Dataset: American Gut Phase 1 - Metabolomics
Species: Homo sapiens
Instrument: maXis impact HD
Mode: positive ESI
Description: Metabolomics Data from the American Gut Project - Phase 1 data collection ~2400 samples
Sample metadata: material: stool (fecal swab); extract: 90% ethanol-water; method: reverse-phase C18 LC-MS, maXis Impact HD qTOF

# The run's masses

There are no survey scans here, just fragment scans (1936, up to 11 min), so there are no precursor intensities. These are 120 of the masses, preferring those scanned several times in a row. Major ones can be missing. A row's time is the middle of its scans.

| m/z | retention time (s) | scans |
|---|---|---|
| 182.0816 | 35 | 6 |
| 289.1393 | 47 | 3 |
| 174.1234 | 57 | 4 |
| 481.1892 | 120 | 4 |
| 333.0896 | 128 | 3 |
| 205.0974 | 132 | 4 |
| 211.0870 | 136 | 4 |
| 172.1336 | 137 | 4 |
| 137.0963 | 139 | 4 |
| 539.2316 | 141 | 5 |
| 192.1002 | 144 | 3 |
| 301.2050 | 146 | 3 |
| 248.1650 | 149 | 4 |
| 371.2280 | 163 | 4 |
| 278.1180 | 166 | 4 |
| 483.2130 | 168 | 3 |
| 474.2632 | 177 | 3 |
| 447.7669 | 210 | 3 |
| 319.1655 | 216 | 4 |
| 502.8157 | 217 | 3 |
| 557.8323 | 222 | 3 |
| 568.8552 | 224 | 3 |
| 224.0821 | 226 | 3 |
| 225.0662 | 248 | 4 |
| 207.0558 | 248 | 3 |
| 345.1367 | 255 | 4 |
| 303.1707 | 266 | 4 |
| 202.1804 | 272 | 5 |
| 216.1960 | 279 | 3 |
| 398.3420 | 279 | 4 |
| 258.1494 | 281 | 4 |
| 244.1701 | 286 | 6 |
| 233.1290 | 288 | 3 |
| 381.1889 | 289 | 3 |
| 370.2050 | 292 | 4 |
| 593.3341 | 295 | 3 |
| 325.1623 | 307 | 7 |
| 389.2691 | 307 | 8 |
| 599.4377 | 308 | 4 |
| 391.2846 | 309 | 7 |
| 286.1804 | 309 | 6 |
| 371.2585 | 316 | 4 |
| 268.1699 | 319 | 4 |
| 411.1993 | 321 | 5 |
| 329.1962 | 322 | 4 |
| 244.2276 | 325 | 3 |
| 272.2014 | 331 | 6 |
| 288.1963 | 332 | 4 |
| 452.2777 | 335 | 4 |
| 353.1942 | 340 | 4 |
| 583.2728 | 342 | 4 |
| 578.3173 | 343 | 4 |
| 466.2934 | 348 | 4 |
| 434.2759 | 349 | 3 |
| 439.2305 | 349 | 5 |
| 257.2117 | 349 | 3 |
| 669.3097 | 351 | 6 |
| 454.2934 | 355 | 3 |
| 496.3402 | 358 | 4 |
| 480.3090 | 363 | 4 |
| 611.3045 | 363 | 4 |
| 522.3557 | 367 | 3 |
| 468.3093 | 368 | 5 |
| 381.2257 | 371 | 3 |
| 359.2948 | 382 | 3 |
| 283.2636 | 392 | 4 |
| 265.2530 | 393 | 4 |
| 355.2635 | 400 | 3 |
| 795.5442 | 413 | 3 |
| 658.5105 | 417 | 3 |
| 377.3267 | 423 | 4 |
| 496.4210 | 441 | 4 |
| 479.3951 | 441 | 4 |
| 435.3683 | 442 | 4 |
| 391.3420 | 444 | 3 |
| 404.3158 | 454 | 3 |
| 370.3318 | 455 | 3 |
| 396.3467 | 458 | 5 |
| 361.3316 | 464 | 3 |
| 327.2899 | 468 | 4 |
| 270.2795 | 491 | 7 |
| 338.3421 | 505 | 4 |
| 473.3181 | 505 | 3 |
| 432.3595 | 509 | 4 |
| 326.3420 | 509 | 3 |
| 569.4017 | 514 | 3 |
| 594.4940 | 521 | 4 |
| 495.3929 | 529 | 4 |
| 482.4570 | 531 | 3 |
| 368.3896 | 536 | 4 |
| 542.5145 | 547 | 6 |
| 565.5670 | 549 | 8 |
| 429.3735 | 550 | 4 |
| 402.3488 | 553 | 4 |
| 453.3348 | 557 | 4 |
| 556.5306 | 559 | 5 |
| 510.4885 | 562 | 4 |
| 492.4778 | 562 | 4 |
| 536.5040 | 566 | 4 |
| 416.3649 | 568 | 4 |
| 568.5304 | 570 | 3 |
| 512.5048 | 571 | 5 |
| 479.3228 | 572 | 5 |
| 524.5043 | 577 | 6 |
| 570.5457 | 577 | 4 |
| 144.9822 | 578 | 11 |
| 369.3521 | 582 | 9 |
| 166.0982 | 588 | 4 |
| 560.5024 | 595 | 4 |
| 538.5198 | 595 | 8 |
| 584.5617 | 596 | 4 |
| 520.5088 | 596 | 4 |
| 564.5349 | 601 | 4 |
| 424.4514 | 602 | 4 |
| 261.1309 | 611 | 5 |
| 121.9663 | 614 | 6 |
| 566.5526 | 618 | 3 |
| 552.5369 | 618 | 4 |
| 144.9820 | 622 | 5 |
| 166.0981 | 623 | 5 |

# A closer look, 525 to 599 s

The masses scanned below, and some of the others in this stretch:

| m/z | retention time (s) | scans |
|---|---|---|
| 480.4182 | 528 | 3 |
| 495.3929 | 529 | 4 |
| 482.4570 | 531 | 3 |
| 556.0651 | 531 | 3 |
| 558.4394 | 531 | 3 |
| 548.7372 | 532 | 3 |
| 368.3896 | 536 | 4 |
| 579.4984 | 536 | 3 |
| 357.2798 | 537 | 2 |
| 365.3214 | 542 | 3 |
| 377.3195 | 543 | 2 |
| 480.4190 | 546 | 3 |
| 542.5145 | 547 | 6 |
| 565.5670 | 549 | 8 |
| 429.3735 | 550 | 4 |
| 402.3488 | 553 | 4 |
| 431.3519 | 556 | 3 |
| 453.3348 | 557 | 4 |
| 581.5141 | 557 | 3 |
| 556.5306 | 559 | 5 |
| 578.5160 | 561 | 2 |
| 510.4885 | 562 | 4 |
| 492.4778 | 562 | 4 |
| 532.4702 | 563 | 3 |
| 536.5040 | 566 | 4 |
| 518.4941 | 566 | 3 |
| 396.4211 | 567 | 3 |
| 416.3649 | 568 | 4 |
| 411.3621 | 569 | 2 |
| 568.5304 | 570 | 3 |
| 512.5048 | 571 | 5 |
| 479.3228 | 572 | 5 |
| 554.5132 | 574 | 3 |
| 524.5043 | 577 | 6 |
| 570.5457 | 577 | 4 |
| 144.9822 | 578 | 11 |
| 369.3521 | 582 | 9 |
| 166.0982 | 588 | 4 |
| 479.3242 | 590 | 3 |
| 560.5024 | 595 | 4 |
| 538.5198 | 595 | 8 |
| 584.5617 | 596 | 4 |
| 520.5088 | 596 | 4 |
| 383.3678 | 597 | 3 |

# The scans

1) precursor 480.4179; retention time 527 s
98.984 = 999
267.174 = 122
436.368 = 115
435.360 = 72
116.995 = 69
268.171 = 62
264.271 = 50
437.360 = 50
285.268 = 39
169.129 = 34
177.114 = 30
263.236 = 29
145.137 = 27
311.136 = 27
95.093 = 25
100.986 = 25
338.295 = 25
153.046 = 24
Ion C26H59NO4P+, likely [M+NH4]+ of C26H55O4P; structure open. Likely class: Organic phosphoric acids and derivatives.
Peaks: 98.984 = H4O4P+; 435.360 = C24H52O4P+ loss of C2H7N

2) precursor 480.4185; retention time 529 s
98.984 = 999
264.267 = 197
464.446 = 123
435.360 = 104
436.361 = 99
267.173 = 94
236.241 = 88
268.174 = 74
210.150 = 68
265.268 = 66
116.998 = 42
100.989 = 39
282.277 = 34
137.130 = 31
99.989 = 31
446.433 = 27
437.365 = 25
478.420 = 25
Ion C26H59NO4P+, likely [M+NH4]+ of C26H55O4P; structure open. Likely class: Organic phosphoric acids and derivatives. This scan alone may not settle the call.
Peaks: 98.984 = H4O4P+; 267.173 = C12H28O4P+; 435.360 = C24H52O4P+ loss of C2H7N
Ranked candidates for C26H55O4P [M+NH4]+: 0.26 didodecyl ethyl phosphate, CCCCCCCCCCCCOP(=O)(OCC)OCCCCCCCCCCCC; 0.74 none of these

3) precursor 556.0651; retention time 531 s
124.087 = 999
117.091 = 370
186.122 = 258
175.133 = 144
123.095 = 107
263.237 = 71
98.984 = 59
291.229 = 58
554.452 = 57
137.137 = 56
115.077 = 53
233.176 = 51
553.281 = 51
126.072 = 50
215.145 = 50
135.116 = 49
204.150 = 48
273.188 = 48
By mass alone: 124.087 C6H10N3+, 117.091 C6H13O2+.

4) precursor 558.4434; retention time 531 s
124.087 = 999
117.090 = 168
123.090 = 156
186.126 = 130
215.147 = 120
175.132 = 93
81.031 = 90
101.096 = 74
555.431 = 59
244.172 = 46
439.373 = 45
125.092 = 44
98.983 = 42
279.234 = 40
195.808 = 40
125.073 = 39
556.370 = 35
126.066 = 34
By mass alone: 124.087 C6H10N3+, 101.096 C6H13O+.

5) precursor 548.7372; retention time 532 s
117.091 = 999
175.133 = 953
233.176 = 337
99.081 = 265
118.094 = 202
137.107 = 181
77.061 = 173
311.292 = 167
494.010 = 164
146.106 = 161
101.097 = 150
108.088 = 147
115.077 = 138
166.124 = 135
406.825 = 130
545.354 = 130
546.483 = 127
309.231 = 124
By mass alone: 137.107 C8H13N2+, 117.091 C6H13O2+, 99.081 C6H11O+.

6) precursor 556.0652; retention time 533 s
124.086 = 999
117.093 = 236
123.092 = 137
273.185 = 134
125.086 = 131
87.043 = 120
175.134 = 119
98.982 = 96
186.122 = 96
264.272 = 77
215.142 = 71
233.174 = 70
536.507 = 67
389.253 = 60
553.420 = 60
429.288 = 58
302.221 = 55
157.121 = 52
By mass alone: 124.086 C6H10N3+, 123.092 C7H11N2+.

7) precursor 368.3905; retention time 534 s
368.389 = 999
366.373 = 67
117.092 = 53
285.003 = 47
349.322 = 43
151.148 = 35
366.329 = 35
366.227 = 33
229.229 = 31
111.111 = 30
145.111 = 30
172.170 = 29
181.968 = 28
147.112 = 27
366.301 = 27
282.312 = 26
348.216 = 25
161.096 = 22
Ion formula probably C24H50NO+. This scan alone may not settle the call.

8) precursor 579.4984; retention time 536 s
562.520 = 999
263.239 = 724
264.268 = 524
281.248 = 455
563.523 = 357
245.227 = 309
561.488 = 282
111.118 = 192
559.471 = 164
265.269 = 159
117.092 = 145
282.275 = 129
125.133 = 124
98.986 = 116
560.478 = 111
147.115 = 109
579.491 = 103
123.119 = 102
Ion formula probably C36H67O5+. This scan alone may not settle the call.

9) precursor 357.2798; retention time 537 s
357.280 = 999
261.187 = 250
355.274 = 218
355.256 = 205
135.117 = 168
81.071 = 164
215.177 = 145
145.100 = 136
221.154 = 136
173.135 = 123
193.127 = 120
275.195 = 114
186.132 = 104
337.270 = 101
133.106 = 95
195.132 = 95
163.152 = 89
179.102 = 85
The ion is C24H37O2+. This scan alone may not settle the call.

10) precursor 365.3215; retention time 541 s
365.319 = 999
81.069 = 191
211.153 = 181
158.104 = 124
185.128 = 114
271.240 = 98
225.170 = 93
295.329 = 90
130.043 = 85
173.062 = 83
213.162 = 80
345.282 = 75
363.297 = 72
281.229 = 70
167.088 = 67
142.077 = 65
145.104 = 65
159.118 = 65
Ion formula probably C27H41+. This scan alone may not settle the call.

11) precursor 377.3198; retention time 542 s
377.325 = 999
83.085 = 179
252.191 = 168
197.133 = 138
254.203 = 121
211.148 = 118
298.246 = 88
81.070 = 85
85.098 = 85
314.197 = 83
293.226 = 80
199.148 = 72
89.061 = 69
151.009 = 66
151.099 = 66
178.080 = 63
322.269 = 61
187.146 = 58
By mass alone: 83.085 C6H11+, 81.070 C6H9+.

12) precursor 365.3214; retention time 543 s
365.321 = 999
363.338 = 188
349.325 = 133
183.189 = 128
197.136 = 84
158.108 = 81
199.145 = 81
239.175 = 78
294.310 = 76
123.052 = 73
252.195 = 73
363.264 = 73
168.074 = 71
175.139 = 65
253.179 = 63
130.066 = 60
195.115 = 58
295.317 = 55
Ion formula probably C27H41+. This scan alone may not settle the call.

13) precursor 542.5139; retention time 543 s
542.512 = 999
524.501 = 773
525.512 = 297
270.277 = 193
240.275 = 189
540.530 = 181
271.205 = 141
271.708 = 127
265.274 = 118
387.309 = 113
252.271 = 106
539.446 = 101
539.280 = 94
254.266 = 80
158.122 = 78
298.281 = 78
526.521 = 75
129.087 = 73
Ion formula probably C33H68NO4+.

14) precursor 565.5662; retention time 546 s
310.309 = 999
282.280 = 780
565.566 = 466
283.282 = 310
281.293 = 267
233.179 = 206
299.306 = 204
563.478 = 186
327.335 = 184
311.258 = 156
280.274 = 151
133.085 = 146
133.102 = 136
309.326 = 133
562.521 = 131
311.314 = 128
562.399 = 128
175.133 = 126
Ion formula probably C36H73N2O2+.

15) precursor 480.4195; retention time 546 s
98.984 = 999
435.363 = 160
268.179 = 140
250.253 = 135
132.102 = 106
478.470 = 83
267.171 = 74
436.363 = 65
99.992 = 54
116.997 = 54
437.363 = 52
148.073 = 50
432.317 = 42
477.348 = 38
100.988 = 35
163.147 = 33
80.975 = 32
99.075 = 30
Ion C26H59NO4P+, likely [M+NH4]+ of C26H55O4P; structure open. Likely class: Organic phosphoric acids and derivatives. This scan alone may not settle the call.
Peaks: 98.984 = H4O4P+; 250.253 = C17H32N+
Ranked candidates for C26H55O4P [M+NH4]+: 0.26 didodecyl ethyl phosphate, CCCCCCCCCCCCOP(=O)(OCC)OCCCCCCCCCCCC; 0.74 none of these

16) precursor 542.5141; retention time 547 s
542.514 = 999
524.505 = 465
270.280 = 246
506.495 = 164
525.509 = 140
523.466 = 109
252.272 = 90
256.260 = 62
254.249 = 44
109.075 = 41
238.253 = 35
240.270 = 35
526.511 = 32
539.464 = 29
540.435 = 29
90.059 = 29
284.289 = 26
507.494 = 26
Ion C33H68NO4+, likely [M+H]+ of C33H67NO4; structure open. This scan alone may not settle the call.
Peaks: 238.253 = C16H32N+; 254.249 = C16H32NO+; 270.280 = C17H36NO+; 506.495 = C33H64NO2+ loss of 2 H2O; 524.505 = C33H66NO3+ loss of H2O; 542.514 = C33H68NO4+ precursor

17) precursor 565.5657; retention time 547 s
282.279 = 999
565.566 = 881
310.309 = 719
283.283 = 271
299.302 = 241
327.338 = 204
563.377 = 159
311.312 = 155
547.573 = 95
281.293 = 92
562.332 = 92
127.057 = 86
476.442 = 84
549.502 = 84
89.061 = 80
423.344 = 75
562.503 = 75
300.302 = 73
The ion is C36H73N2O2+. This scan alone may not settle the call.

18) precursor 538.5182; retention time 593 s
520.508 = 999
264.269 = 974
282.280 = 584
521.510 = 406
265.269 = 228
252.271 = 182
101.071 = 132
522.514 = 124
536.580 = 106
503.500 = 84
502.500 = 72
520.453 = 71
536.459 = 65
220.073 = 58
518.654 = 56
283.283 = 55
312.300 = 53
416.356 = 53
Level 3: Cer 18:1;O2/16:0 | C34H67NO3 | [M+H]+.
Peaks: 264.269 = C18H34N+; 282.280 = C18H36NO+; 502.500 = C34H64NO+ loss of 2 H2O; 520.508 = C34H66NO2+ loss of H2O

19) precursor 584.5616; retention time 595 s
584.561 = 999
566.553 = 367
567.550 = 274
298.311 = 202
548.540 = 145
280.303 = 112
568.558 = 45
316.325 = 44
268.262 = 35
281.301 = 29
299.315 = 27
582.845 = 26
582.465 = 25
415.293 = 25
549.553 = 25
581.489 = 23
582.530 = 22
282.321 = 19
Likely the lipid Cer 36:0;O3 (C36H73NO4, [M+H]+). This scan alone may not settle the call.
Peaks: 298.311 = C19H40NO+; 548.540 = C36H70NO2+ loss of 2 H2O; 566.553 = C36H72NO3+ loss of H2O; 584.561 = C36H74NO4+ precursor

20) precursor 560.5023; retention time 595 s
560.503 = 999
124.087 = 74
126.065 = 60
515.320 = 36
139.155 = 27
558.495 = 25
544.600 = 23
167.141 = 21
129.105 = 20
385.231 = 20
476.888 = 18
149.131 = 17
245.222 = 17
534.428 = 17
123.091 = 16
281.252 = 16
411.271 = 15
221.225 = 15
Comes out with scan 18, and together they fit one molecule, C34H67NO3, as [M+H]+ there and [M+Na]+ here. Without that clue: Ion formula probably C36H66NO3+. This scan alone may not settle the call.

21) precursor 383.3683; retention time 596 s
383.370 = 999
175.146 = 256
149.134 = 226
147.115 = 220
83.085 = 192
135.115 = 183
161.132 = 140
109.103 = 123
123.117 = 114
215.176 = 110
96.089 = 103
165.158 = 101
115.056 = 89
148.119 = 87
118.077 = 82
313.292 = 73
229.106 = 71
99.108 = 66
By mass alone: 123.117 C9H15+.

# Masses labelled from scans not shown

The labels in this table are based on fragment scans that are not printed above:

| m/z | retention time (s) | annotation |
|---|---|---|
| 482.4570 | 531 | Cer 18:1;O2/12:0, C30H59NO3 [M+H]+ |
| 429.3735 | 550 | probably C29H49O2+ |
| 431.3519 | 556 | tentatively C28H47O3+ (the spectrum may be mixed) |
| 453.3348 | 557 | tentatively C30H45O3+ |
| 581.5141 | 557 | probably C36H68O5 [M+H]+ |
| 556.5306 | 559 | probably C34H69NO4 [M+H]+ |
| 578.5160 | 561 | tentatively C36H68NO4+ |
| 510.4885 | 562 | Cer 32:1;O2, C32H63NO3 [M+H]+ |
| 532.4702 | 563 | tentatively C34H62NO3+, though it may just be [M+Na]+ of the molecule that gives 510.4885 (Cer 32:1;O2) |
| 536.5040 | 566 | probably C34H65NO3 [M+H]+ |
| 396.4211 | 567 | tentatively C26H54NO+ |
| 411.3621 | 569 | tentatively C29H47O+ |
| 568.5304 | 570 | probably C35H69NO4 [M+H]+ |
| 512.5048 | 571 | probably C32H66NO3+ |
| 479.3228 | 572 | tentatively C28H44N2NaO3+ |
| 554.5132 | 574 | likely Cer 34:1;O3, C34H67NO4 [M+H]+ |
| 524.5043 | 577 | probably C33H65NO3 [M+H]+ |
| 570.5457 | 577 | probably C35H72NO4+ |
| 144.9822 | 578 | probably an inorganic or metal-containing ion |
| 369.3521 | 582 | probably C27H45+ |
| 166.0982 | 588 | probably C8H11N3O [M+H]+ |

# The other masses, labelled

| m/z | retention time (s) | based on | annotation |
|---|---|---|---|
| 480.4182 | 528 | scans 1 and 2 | probably C26H55O4P [M+NH4]+ |
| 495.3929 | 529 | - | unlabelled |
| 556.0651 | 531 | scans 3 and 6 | unlabelled |
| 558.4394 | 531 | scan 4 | unlabelled |
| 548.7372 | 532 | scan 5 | unlabelled |
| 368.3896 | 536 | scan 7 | tentatively C24H50NO+ |
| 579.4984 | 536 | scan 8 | tentatively C36H67O5+ |
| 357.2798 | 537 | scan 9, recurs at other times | probably C24H37O2+ (perhaps background, or a peak's tail) |
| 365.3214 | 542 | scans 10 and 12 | tentatively C27H41+ |
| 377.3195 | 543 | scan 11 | unlabelled |
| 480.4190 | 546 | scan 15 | probably C26H55O4P [M+NH4]+ |
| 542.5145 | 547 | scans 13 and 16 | probably C33H67NO4 [M+H]+ |
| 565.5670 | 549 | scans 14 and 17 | tentatively C36H73N2O2+ |
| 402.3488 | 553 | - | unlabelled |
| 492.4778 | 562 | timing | probably [M+H-H2O]+ of the molecule that gives 510.4885 (Cer 32:1;O2) |
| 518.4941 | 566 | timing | probably [M+H-H2O]+ of the molecule that gives 536.5040 (C34H65NO3) |
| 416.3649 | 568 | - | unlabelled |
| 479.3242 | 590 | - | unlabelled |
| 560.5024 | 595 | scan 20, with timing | tentatively C36H66NO3+, though it may just be [M+Na]+ of the molecule that gives 538.5198 (Cer 18:1;O2/16:0) |
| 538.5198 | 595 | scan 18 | Cer 18:1;O2/16:0, C34H67NO3 [M+H]+ |
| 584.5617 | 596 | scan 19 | likely Cer 36:0;O3, C36H73NO4 [M+H]+ |
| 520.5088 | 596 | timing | probably [M+H-H2O]+ of the molecule that gives 538.5198 (Cer 18:1;O2/16:0) |
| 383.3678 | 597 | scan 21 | unlabelled |

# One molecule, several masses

- At 562 s, 2 masses probably come from one molecule, Cer 32:1;O2 (C32H63NO3): 510.4885 [M+H]+ and 492.4778 [M+H-H2O]+.
- At 566 s, 2 masses probably come from one molecule, C34H65NO3: 536.5040 [M+H]+ and 518.4941 [M+H-H2O]+.
- At 595 s, 2 masses probably come from one molecule, Cer 18:1;O2/16:0 (C34H67NO3): 538.5198 [M+H]+ and 520.5088 [M+H-H2O]+.